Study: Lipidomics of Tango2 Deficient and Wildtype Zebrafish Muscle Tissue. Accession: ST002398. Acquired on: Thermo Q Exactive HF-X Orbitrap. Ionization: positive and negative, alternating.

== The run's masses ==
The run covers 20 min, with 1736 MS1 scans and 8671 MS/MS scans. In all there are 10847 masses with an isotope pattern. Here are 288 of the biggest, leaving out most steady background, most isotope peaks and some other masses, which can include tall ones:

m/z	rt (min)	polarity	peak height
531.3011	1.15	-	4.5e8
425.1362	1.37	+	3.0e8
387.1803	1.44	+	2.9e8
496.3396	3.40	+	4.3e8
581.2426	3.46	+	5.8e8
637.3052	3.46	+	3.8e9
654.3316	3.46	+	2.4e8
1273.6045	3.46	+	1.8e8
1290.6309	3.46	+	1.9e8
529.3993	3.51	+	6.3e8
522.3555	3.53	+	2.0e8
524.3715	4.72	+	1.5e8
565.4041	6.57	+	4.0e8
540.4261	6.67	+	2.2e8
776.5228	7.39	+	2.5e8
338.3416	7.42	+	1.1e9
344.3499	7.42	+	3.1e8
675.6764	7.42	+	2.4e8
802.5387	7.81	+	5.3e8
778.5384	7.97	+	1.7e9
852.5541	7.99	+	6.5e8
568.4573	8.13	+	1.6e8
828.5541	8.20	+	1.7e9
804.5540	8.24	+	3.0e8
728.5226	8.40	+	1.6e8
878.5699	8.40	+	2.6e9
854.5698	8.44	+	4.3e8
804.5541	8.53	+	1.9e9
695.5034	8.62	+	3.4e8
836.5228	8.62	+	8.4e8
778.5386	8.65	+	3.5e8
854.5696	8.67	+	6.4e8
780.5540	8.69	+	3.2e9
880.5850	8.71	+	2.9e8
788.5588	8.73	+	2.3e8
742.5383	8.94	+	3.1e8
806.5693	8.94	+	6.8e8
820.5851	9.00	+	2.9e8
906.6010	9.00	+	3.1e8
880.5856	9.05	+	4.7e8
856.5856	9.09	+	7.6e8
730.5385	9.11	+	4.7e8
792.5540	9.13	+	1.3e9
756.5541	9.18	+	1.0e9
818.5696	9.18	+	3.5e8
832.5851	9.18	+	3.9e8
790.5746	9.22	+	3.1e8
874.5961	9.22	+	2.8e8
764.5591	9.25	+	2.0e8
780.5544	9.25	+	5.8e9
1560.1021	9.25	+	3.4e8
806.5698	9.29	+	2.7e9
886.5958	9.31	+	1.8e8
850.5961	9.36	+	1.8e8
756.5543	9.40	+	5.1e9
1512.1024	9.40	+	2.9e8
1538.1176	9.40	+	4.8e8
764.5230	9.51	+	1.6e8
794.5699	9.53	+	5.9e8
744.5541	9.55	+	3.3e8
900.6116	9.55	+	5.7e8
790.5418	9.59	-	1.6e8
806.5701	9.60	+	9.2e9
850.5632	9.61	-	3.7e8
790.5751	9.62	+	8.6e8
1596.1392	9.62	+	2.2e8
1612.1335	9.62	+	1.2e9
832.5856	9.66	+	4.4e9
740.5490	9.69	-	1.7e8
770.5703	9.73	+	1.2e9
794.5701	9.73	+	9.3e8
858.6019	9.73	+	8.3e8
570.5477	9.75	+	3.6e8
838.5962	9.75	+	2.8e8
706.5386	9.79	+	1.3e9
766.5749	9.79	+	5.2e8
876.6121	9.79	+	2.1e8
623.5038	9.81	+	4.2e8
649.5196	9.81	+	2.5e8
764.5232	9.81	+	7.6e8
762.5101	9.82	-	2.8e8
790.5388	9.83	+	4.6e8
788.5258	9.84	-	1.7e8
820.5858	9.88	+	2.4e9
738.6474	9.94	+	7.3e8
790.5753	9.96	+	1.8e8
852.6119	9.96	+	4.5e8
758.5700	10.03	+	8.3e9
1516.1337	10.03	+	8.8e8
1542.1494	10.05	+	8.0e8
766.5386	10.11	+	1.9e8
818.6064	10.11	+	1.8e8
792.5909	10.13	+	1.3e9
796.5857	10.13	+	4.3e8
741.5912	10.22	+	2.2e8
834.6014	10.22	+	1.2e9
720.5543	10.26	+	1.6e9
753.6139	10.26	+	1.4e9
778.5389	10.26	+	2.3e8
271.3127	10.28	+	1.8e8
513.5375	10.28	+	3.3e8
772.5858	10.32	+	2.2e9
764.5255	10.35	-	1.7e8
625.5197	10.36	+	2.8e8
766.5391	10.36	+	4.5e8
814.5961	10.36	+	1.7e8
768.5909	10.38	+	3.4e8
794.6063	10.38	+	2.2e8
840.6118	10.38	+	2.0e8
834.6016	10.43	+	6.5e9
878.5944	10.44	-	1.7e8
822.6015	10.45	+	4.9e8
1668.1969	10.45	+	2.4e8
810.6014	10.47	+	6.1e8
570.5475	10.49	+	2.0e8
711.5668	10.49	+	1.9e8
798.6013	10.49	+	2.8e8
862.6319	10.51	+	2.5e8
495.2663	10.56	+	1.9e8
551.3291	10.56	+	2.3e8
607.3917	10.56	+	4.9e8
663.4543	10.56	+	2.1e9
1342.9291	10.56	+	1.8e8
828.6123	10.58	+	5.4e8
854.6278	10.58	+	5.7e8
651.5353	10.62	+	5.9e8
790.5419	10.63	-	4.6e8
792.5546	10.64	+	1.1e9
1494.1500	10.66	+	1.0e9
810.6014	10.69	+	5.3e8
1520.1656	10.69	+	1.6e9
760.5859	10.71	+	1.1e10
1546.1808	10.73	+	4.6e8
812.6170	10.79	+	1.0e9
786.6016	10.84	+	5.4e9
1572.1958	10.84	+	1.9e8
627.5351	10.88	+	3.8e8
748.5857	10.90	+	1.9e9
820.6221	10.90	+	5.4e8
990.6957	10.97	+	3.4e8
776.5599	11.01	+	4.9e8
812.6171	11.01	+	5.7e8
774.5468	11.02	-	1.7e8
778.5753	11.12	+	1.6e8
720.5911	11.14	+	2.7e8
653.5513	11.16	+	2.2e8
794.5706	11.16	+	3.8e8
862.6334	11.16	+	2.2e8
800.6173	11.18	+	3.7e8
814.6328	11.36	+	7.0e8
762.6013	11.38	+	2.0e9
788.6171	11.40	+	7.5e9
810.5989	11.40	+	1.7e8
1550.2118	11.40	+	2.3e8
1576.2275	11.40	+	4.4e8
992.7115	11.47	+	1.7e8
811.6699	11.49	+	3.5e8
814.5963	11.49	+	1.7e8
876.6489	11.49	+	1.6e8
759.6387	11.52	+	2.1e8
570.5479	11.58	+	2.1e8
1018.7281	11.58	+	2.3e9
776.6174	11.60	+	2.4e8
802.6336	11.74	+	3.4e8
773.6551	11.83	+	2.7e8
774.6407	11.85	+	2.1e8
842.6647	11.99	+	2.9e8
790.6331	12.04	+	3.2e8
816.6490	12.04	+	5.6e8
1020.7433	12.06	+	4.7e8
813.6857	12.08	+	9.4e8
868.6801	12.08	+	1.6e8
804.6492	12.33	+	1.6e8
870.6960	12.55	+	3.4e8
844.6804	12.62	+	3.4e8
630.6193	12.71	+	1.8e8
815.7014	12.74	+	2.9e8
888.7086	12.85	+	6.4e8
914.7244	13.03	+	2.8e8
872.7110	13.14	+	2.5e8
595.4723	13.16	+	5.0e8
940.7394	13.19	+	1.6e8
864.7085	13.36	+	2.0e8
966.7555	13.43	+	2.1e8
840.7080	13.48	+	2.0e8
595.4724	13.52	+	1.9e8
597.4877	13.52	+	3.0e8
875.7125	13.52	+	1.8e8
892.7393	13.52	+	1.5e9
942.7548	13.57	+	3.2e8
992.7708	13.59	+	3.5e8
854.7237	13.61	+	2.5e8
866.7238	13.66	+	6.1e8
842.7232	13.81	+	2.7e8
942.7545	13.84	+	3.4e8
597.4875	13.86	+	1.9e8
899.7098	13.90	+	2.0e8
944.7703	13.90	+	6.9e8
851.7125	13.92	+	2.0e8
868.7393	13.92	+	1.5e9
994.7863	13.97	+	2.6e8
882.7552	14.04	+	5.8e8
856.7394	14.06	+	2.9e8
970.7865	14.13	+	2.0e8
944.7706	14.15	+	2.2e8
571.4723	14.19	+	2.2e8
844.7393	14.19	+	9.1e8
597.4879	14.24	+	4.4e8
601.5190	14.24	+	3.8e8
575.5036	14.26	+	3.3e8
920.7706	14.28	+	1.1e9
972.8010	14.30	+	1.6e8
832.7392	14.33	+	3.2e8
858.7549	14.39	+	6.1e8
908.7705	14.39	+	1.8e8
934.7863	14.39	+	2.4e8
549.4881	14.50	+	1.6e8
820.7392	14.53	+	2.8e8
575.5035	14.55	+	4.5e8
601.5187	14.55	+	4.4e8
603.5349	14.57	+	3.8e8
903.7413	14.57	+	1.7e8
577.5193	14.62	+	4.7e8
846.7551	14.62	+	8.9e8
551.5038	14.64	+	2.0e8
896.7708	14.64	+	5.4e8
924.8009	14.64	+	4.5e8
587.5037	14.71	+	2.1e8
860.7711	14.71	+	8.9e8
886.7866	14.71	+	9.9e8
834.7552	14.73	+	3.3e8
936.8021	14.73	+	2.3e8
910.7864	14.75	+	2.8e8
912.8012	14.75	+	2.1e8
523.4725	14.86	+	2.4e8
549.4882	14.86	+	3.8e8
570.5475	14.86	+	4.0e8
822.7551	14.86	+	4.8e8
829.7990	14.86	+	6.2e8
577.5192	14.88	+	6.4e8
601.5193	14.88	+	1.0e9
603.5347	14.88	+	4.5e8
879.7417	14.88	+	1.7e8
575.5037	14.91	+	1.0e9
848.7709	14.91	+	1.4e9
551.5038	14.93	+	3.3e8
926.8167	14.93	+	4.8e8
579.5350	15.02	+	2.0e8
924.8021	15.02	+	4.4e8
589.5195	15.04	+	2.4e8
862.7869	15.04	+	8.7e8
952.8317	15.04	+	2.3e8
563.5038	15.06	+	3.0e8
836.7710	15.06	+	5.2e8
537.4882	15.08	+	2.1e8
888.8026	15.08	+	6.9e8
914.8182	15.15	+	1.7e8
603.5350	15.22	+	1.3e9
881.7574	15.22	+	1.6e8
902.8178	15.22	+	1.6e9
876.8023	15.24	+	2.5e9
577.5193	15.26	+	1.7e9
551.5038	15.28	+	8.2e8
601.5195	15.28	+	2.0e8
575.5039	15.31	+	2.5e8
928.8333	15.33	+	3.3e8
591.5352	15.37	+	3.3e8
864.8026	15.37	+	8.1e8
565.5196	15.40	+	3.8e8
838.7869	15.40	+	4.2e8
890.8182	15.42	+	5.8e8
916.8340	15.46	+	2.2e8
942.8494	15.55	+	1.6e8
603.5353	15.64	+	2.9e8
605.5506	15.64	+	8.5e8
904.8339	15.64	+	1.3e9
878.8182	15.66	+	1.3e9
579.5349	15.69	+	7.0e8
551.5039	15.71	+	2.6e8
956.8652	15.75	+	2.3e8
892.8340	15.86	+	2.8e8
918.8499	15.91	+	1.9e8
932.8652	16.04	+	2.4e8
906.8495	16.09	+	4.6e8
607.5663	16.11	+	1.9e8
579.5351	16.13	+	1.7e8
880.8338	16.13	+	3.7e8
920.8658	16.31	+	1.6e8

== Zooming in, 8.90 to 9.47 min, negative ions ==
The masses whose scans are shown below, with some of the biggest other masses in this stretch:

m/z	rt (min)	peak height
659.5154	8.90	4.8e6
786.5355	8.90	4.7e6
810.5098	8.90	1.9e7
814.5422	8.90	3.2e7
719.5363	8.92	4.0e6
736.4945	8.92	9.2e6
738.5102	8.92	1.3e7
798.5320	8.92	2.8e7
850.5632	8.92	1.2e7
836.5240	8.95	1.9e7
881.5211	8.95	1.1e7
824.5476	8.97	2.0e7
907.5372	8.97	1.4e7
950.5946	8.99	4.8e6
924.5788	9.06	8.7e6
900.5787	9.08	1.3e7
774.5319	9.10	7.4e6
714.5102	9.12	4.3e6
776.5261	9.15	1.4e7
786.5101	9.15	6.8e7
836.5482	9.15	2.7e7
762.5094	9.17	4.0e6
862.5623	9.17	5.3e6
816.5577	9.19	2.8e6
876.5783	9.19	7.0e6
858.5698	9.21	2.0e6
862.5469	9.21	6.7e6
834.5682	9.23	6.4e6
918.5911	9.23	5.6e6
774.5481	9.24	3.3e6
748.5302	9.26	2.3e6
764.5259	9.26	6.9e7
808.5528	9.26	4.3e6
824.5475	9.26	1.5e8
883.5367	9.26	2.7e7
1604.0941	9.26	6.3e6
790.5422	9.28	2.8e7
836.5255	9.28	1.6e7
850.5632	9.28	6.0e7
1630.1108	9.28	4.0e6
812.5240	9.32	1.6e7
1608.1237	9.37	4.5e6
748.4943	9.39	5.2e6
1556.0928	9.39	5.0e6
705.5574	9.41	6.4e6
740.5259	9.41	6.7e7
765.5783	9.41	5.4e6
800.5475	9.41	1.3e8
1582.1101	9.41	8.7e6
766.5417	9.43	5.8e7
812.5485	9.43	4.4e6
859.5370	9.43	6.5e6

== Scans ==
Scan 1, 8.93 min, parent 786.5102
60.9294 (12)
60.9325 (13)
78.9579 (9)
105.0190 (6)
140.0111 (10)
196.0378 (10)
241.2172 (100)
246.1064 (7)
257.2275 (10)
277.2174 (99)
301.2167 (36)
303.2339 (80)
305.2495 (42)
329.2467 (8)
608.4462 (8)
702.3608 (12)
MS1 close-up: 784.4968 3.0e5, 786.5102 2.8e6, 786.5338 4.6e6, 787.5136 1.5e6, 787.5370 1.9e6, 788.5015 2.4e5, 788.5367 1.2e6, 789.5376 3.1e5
Ion formula probably C45H73NO8P-. Class: Glycerophospholipids. The spectrum may be mixed.
Peak formulas, by exact mass: 105.0190 C3H5O4-; 196.0378 C5H11NO5P-; 241.2172 C15H29O2-; 257.2275 C19H29-; 277.2174 C18H29O2-; 303.2339 C20H31O2-; 305.2495 C20H33O2-; 608.4462 C35H63NO5P-

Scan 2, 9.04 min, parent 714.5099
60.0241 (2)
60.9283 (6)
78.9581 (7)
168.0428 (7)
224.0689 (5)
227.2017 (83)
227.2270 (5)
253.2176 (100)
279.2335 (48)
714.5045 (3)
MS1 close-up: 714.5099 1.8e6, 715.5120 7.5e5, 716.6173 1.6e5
Likely formula C39H74NO8P ([M-H]-, ion C39H73NO8P-).
Structure candidates for C39H74NO8P [M-H]-, most likely first: CCCCCCC=CCCCCCCCC(=O)OCC(COP(=O)(O)OCCN(C)C)OC(=O)CCCCCCCC=CCCCCCC, p=0.22; something else, p=0.78
Peak formulas, by exact mass: 168.0428 C4H11NO4P-; 227.2017 C14H27O2-; 253.2176 C16H29O2-; 279.2335 C18H31O2-; 714.5045 C39H73NO8P- (precursor)

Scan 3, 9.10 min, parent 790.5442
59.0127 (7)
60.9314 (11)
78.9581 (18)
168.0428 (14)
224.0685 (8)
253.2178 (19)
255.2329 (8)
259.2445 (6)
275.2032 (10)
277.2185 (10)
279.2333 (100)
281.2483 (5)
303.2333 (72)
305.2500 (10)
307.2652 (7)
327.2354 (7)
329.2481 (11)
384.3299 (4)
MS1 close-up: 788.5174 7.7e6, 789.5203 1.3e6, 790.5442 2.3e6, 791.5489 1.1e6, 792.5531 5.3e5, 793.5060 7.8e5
Likely formula C45H78NO8P ([M-H]-, ion C45H77NO8P-). Class: Glycerophospholipids.
Peak formulas, by exact mass: 168.0428 C4H11NO4P-; 253.2178 C16H29O2-; 255.2329 C16H31O2-; 259.2445 C19H31-; 275.2032 C18H27O2-; 277.2185 C18H29O2-; 279.2333 C18H31O2-; 303.2333 C20H31O2-; 305.2500 C20H33O2-; 307.2652 C20H35O2-; 327.2354 C22H31O2-; 384.3299 C26H42NO-

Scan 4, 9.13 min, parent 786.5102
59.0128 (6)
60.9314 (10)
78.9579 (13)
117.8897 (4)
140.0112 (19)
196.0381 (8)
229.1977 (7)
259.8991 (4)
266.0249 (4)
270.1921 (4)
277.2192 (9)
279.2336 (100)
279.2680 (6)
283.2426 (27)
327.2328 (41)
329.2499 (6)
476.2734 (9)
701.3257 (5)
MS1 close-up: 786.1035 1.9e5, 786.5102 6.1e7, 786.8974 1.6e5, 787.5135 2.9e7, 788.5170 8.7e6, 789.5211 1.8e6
The fragments point to phosphatidylethanolamine: PE 18:2_22:6, C45H74NO8P, [M-H]-.
Peak formulas, by exact mass: 140.0112 C6H4O4-•; 196.0381 C5H11NO5P-; 229.1977 C17H25-; 277.2192 C18H29O2-; 279.2336 C18H31O2-; 329.2499 C22H33O2-

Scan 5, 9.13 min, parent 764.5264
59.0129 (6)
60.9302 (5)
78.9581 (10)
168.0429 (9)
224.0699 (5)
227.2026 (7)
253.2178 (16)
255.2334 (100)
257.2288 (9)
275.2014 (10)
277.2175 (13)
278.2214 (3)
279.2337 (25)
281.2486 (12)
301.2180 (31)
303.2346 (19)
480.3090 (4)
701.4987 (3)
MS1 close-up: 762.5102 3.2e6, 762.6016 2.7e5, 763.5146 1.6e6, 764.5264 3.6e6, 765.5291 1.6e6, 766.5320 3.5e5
Tentatively CCC=CCC=CCC=CCC=CCC=CCCCC(=O)OCC(COP(=O)(O)OCCN(C)C)OC(=O)CCCCCCCCCCCCCCC or a related isomer (C43H76NO8P, [M-H]-). Class: Glycerophospholipids.
Structure candidates for C43H76NO8P [M-H]-, most likely first: CCC=CCC=CCC=CCC=CCC=CCCCC(=O)OC(COC(=O)CCCCCCCCCCCCCCC)COP(=O)(O)OCCN(C)C, p=0.18; CCC=CCC=CCC=CCC=CCC=CCCCC(=O)OCC(COP(=O)(O)OCCN(C)C)OC(=O)CCCCCCCCCCCCCCC, p=0.18; CCC=CCC=CCC=CCC=CCCCCC(=O)OCC(COP(=O)(O)OCCN(C)C)OC(=O)CCCCCCCC=CCCCCCCCC, p=0.03; something else, p=0.61
Peak formulas, by exact mass: 168.0429 C4H11NO4P-; 224.0699 C7H15NO5P-; 227.2026 C14H27O2-; 253.2178 C16H29O2-; 255.2334 C16H31O2-; 257.2288 C19H29-; 277.2175 C18H29O2-; 279.2337 C18H31O2-; 281.2486 C18H33O2-; 301.2180 C20H29O2-; 303.2346 C20H31O2-

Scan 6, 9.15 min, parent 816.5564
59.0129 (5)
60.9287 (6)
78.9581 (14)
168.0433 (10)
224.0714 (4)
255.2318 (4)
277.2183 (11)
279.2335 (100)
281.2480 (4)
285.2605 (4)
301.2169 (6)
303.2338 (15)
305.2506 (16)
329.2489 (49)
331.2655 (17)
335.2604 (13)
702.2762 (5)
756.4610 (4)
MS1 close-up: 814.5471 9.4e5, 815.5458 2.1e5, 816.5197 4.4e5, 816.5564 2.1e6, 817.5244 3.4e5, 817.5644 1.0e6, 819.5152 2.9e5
Ion formula probably C47H79NO8P-. Another ion of the same compound would help confirm this.
Peak formulas, by exact mass: 168.0433 C4H11NO4P-; 277.2183 C18H29O2-; 279.2335 C18H31O2-; 285.2605 C21H33-; 303.2338 C20H31O2-; 305.2506 C20H33O2-; 329.2489 C22H33O2-; 331.2655 C22H35O2-; 335.2604 C21H35O3-

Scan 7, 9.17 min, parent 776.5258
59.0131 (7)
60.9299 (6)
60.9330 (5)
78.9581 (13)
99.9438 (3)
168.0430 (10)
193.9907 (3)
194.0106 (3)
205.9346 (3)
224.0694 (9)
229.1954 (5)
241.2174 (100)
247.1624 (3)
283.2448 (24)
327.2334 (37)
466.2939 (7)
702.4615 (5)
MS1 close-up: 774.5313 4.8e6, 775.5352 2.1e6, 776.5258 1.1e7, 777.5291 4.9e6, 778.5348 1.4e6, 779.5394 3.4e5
Likely formula C44H76NO8P ([M-H]-, ion C44H75NO8P-). Class: Glycerophospholipids.
Structure candidates for C44H76NO8P [M-H]-, most likely first: CCC=CCC=CCC=CCC=CCC=CCC=CCCC(=O)OCC(COP(=O)(O)OCCN(C)C)OC(=O)CCCCCCCCCCCCCC, p=0.18; CCC=CCC=CCC=CCC=CCC=CCC=CCCC(=O)OC(COC(=O)CCCCCCCCCCCCCC)COP(=O)(O)OCCN(C)C, p=0.17; something else, p=0.65
Peak formulas, by exact mass: 168.0430 C4H11NO4P-; 224.0694 C7H15NO5P-; 241.2174 C15H29O2-; 283.2448 C21H31-; 327.2334 C22H31O2-; 466.2939 C22H45NO7P-

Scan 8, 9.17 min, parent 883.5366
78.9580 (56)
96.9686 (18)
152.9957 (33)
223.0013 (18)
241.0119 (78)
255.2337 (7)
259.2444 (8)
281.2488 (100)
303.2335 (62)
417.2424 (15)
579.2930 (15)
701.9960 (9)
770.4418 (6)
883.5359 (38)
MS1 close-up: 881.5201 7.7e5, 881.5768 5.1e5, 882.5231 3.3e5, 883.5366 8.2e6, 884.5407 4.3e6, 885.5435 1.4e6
Fragments are those of a phosphatidylinositol. Mass fits PI 18:1_20:4, C47H81O13P, as [M-H]-.
Peak formulas, by exact mass: 152.9957 C3H6O5P-; 223.0013 C6H8O7P-; 241.0119 C6H10O8P-; 255.2337 C16H31O2-; 259.2444 C19H31-; 281.2488 C18H33O2-; 303.2335 C20H31O2-; 417.2424 C21H38O6P-; 883.5359 C47H80O13P- (precursor)

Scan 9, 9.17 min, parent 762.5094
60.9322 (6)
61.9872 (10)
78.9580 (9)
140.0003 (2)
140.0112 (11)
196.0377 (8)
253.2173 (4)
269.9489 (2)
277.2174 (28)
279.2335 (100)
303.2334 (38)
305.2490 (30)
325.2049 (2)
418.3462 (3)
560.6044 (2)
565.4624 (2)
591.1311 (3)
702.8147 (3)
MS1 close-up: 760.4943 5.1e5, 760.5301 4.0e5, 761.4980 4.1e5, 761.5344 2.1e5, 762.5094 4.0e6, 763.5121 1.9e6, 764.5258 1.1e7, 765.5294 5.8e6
Level 3: PE 38:6 | C43H74NO8P | [M-H]-.
Peak formulas, by exact mass: 140.0112 C6H4O4-•; 277.2174 C18H29O2-; 279.2335 C18H31O2-; 303.2334 C20H31O2-; 305.2490 C20H33O2-

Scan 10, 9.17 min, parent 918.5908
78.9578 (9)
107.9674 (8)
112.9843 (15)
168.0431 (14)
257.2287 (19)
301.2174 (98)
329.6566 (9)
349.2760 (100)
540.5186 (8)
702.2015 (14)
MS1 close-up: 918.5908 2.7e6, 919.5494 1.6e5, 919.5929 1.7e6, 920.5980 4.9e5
Likely formula C50H84NO9P ([M+HCOO]-, ion C51H85NO11P-).
Structure candidates for C50H84NO9P [M+HCOO]-, most likely first: CCC=CCC=CCC=CCC=CCC=CCCCC(=O)OC(COC(=O)CCCCCCCCCCc1oc(CCCCC)c(C)c1C)COP(=O)([O-])OCC[N+](C)(C)C (in silico), p=0.07; CCC=CCC=CCC=CCC=CCC=CCCCC(=O)OCC(COP(=O)([O-])OCC[N+](C)(C)C)OC(=O)CCCCCCCCCCc1oc(CCCCC)c(C)c1C (in silico), p=0.04; something else, p=0.89
Peak formulas, by exact mass: 168.0431 C4H11NO4P-; 257.2287 C19H29-; 301.2174 C20H29O2-; 349.2760 C22H37O3-; 540.5186 C37H66NO-

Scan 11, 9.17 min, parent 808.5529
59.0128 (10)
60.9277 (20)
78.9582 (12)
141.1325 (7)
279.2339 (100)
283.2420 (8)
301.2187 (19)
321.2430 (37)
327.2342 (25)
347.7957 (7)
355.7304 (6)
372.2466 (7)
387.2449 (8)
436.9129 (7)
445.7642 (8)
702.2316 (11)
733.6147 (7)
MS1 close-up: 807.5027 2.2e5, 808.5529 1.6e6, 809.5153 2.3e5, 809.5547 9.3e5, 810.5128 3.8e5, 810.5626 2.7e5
Ion formula probably C45H79NO9P-. Another ion of the same compound would help confirm this.
Peak formulas, by exact mass: 279.2339 C18H31O2-; 301.2187 C20H29O2-; 327.2342 C22H31O2-

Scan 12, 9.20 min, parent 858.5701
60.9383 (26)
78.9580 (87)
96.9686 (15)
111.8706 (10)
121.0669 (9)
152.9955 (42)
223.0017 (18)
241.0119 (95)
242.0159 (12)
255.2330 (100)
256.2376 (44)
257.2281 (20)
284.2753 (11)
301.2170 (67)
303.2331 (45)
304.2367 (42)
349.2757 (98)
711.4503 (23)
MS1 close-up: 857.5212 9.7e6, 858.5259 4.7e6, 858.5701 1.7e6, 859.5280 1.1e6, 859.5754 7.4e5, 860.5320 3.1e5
Ion formula probably C49H81NO9P-. Another ion of the same compound would help confirm this. The spectrum may be mixed.
Peak formulas, by exact mass: 121.0669 C8H9O-; 152.9955 C3H6O5P-; 223.0017 C6H8O7P-; 241.0119 C6H10O8P-; 255.2330 C16H31O2-; 257.2281 C19H29-; 303.2331 C20H31O2-; 349.2757 C22H37O3-

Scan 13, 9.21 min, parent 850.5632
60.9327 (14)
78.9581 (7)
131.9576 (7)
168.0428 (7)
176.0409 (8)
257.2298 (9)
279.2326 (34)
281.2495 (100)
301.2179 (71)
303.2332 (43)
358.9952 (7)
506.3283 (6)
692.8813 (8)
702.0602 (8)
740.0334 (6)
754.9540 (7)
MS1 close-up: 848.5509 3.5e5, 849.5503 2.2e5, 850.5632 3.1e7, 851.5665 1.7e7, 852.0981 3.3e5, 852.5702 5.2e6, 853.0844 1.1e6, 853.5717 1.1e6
Likely formula C46H80NO8P ([M+HCOO]-, ion C47H81NO10P-). Class: Glycerophospholipids.
Peak formulas, by exact mass: 168.0428 C4H11NO4P-; 281.2495 C18H33O2-; 301.2179 C20H29O2-; 303.2332 C20H31O2-; 506.3283 C25H49NO7P-

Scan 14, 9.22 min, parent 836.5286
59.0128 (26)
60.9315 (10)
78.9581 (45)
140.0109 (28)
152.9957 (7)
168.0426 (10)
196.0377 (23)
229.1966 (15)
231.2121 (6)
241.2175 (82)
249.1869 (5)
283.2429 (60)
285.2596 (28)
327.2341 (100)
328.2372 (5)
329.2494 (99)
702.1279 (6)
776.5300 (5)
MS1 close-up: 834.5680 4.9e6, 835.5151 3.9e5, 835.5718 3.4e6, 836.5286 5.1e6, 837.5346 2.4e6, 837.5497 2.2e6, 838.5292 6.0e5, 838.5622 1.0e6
The fragments point to phosphatidylethanolamine: PE 22:5_22:6, C49H76NO8P, [M-H]-. Double-bond positions are not determined.
Peak formulas, by exact mass: 152.9957 C3H6O5P-; 196.0377 C9H8O5-•; 229.1966 C17H25-; 231.2121 C17H27-; 241.2175 C15H29O2-; 249.1869 C16H25O2-; 285.2596 C21H33-; 327.2341 C22H31O2-; 329.2494 C22H33O2-

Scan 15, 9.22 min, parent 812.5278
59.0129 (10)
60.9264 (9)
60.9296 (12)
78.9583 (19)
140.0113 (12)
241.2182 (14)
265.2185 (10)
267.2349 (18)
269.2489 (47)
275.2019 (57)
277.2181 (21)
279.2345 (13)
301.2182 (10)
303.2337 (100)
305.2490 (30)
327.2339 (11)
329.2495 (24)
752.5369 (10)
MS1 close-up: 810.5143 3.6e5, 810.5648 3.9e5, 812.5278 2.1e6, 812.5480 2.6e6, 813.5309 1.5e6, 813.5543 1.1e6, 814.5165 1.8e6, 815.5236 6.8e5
Appears at about the same time as scan 3, and the two masses fit one molecule, C45H78NO8P, as [M-H]- there and [M+Na-2H]- here. Going by this scan only: Tentatively PE-NMe2(18:3(6Z,9Z,12Z)/22:6(4Z,7Z,10Z,13Z,16Z,19Z)), CCC=CCC=CCC=CCC=CCC=CCC=CCCC(=O)OC(COC(=O)CCCCC=CCC=CCC=CCCCCC)COP(=O)(O)OCCN(C)C or a related isomer (C47H76NO8P, [M-H]-). Class: Glycerophospholipids. The spectrum may be mixed.
Peak formulas, by exact mass: 140.0113 C6H4O4-•; 241.2182 C15H29O2-; 265.2185 C17H29O2-; 267.2349 C17H31O2-; 269.2489 C17H33O2-; 275.2019 C18H27O2-; 277.2181 C18H29O2-; 279.2345 C18H31O2-; 301.2182 C20H29O2-; 303.2337 C20H31O2-; 305.2490 C20H33O2-; 327.2339 C22H31O2-; 329.2495 C22H33O2-

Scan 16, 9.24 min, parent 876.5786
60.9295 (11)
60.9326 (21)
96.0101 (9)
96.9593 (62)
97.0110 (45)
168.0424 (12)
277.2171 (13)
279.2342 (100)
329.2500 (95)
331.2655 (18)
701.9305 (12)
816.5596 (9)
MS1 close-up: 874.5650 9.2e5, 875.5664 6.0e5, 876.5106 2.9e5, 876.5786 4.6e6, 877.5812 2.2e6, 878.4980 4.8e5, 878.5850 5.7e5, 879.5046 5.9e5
The fragments point to phosphatidylcholine: PC 18:2_22:5, C48H82NO8P, [M+HCOO]-. Double-bond positions are not determined.
Peak formulas, by exact mass: 96.0101 C4H2NO2-; 277.2171 C18H29O2-; 279.2342 C18H31O2-; 329.2500 C22H33O2-; 331.2655 C22H35O2-; 816.5596 C47H79NO8P-

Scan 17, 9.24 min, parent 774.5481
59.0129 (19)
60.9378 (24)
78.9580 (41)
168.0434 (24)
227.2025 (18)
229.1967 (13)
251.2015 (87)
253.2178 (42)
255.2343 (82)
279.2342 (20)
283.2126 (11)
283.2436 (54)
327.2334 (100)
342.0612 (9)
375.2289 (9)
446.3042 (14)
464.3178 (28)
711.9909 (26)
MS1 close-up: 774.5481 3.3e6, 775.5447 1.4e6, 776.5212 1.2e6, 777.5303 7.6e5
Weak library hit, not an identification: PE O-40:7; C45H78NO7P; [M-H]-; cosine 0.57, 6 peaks.

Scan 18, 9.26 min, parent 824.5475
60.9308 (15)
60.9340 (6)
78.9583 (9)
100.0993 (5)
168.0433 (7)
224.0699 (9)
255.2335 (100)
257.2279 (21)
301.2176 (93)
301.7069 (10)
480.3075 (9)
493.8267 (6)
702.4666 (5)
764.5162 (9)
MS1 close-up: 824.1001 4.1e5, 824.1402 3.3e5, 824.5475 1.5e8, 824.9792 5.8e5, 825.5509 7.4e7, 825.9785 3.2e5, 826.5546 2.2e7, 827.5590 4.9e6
Tentatively the lipid PC 36:5 (C44H78NO8P, [M+HCOO]-).
Peak formulas, by exact mass: 168.0433 C4H11NO4P-; 224.0699 C7H15NO5P-; 255.2335 C16H31O2-; 257.2279 C19H29-; 301.2176 C20H29O2-

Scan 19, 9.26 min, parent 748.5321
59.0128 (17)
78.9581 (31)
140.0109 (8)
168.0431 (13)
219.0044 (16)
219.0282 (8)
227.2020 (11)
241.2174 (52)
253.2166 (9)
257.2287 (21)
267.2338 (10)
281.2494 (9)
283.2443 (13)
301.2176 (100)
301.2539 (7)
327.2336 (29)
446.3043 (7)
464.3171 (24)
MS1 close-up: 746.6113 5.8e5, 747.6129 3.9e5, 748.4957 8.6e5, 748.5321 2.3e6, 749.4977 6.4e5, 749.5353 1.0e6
Likely formula C43H76NO7P ([M-H]-, ion C43H75NO7P-). Class: Glycerophospholipids.
Peak formulas, by exact mass: 168.0431 C4H11NO4P-; 227.2020 C14H27O2-; 241.2174 C15H29O2-; 257.2287 C19H29-; 267.2338 C17H31O2-; 281.2494 C18H33O2-; 283.2443 C21H31-; 301.2176 C20H29O2-; 301.2539 C21H33O-; 327.2336 C22H31O2-; 446.3043 C23H45NO5P-; 464.3171 C23H47NO6P-

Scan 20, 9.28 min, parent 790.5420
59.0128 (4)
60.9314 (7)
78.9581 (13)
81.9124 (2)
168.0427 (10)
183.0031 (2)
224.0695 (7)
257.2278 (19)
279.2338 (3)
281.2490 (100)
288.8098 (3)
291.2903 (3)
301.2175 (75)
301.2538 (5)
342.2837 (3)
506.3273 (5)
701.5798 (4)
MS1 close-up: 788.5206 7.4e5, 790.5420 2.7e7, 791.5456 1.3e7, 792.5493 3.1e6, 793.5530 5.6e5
Likely formula C45H78NO8P ([M-H]-, ion C45H77NO8P-).
Peak formulas, by exact mass: 224.0695 C7H15NO5P-; 257.2278 C19H29-; 281.2490 C18H33O2-; 301.2175 C20H29O2-; 301.2538 C21H33O-; 506.3273 C25H49NO7P-

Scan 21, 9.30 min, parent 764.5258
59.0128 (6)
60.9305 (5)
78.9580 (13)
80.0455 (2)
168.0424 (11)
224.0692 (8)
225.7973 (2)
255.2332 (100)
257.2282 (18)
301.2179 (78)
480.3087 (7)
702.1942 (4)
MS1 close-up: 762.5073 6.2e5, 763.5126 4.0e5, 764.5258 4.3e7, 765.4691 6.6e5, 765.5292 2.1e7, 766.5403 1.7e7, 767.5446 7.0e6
Tentatively CCC=CCC=CCC=CCC=CCC=CCCCC(=O)OCC(COP(=O)(O)OCCN(C)C)OC(=O)CCCCCCCCCCCCCCC or a related isomer (C43H76NO8P, [M-H]-).
Structure candidates for C43H76NO8P [M-H]-, most likely first: CCC=CCC=CCC=CCC=CCC=CCCCC(=O)OC(COC(=O)CCCCCCCCCCCCCCC)COP(=O)(O)OCCN(C)C, p=0.18; CCC=CCC=CCC=CCC=CCC=CCCCC(=O)OCC(COP(=O)(O)OCCN(C)C)OC(=O)CCCCCCCCCCCCCCC, p=0.18; CCC=CCC=CCC=CCC=CCCCCC(=O)OCC(COP(=O)(O)OCCN(C)C)OC(=O)CCCCCCCC=CCCCCCCCC, p=0.03; something else, p=0.61
Peak formulas, by exact mass: 224.0692 C7H15NO5P-; 255.2332 C16H31O2-; 257.2282 C19H29-; 301.2179 C20H29O2-

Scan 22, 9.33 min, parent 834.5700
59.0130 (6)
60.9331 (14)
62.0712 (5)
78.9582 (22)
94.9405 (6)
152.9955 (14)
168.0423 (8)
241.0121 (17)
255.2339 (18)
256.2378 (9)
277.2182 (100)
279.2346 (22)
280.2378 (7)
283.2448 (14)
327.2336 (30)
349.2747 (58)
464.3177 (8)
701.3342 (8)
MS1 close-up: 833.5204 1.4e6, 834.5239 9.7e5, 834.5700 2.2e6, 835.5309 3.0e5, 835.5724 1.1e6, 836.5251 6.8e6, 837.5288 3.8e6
Tentatively the lipid PE O-40:7 (C45H78NO7P, [M+CH3COO]-). Another ion of the same compound would help confirm this.
Peak formulas, by exact mass: 152.9955 C3H6O5P-; 241.0121 C6H10O8P-; 255.2339 C16H31O2-; 277.2182 C18H29O2-; 279.2346 C18H31O2-; 283.2448 C21H31-; 327.2336 C22H31O2-; 349.2747 C22H37O3-

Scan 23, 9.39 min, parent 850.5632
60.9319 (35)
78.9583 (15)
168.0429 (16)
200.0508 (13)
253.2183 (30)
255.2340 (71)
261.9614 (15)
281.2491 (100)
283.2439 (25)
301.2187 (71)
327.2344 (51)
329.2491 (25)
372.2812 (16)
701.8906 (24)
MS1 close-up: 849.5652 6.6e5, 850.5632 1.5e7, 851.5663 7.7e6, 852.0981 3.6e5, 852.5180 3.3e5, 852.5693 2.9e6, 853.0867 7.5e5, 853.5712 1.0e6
Likely the lipid PC 38:6 (C46H80NO8P, [M+HCOO]-). This scan alone may not settle the call.
Peak formulas, by exact mass: 168.0429 C4H11NO4P-; 253.2183 C16H29O2-; 255.2340 C16H31O2-; 281.2491 C18H33O2-; 283.2439 C21H31-; 301.2187 C20H29O2-; 327.2344 C22H31O2-; 329.2491 C22H33O2-

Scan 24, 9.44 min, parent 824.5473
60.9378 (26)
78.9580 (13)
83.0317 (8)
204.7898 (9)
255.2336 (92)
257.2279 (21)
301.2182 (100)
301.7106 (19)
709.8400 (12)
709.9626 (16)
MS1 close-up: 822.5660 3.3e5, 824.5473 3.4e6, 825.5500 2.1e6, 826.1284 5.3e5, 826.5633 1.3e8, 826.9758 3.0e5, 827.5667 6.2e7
Ion formula C45H79NO10P-; adduct and structure open. Class: Glycerophospholipids. This scan alone may not settle the call.
Peak formulas, by exact mass: 255.2336 C16H31O2-; 257.2279 C19H29-; 301.2182 C20H29O2-

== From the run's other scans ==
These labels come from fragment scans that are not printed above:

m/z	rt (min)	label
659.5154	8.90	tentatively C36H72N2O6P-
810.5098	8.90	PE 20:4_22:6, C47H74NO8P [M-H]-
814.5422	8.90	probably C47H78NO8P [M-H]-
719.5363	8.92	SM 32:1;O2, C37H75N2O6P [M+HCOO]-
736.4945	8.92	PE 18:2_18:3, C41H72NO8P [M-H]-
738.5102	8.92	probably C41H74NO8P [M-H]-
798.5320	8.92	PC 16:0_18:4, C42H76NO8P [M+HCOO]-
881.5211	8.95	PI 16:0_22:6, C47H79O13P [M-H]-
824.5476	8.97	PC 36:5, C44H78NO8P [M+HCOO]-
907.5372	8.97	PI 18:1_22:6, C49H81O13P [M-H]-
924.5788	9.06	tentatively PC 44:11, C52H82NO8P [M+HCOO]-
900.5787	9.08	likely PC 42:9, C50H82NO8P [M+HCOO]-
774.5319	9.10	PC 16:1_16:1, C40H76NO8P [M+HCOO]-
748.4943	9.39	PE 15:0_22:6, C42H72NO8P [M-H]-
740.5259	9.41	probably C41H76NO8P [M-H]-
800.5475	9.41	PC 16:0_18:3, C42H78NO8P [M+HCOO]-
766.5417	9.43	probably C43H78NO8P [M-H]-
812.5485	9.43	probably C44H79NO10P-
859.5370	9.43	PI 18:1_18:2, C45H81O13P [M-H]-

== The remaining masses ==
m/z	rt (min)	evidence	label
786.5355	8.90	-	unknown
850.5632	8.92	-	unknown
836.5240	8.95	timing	probably [M+Na-2H]- of the molecule that gives 814.5422 (C47H78NO8P)
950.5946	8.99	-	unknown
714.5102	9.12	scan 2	probably C39H74NO8P [M-H]-
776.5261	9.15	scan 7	probably C44H76NO8P [M-H]-
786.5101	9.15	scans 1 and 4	PE 18:2_22:6, C45H74NO8P [M-H]-
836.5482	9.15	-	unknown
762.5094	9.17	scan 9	PE 38:6, C43H74NO8P [M-H]-
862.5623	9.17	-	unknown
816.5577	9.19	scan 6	tentatively C47H79NO8P-
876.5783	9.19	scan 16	PC 18:2_22:5, C48H82NO8P [M+HCOO]-
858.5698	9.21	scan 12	tentatively C49H81NO9P- (the spectrum may be mixed)
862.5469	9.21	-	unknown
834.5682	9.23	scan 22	tentatively PE O-40:7, C45H78NO7P [M+CH3COO]-
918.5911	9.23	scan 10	probably C50H84NO9P [M+HCOO]-
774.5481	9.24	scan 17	unknown
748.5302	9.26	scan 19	probably C43H76NO7P [M-H]-
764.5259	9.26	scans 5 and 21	tentatively CCC=CCC=CCC=CCC=CCC=CCCCC(=O)OCC(COP(=O)(O)OCCN(C)C)OC(=O)CCCCCCCCCCCCCCC or an isomer, C43H76NO8P [M-H]-
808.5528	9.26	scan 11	tentatively C45H79NO9P-
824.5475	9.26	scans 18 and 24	tentatively PC 36:5, C44H78NO8P [M+HCOO]-
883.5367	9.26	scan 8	PI 18:1_20:4, C47H81O13P [M-H]-
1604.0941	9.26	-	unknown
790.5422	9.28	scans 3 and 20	probably C45H78NO8P [M-H]-
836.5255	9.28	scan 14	PE 22:5_22:6, C49H76NO8P [M-H]-
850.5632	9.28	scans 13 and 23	likely PC 38:6, C46H80NO8P [M+HCOO]-
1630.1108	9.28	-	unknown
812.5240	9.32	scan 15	tentatively PE-NMe2(18:3(6Z,9Z,12Z)/22:6(4Z,7Z,10Z,13Z,16Z,19Z)) or an isomer, C47H76NO8P [M-H]- (the spectrum may be mixed)
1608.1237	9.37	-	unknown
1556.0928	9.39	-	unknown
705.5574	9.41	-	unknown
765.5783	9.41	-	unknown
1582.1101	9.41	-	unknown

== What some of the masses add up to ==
- At 8.90 min, 2 masses probably come from one molecule, C47H78NO8P: 814.5422 [M-H]- and 836.5240 [M+Na-2H]-.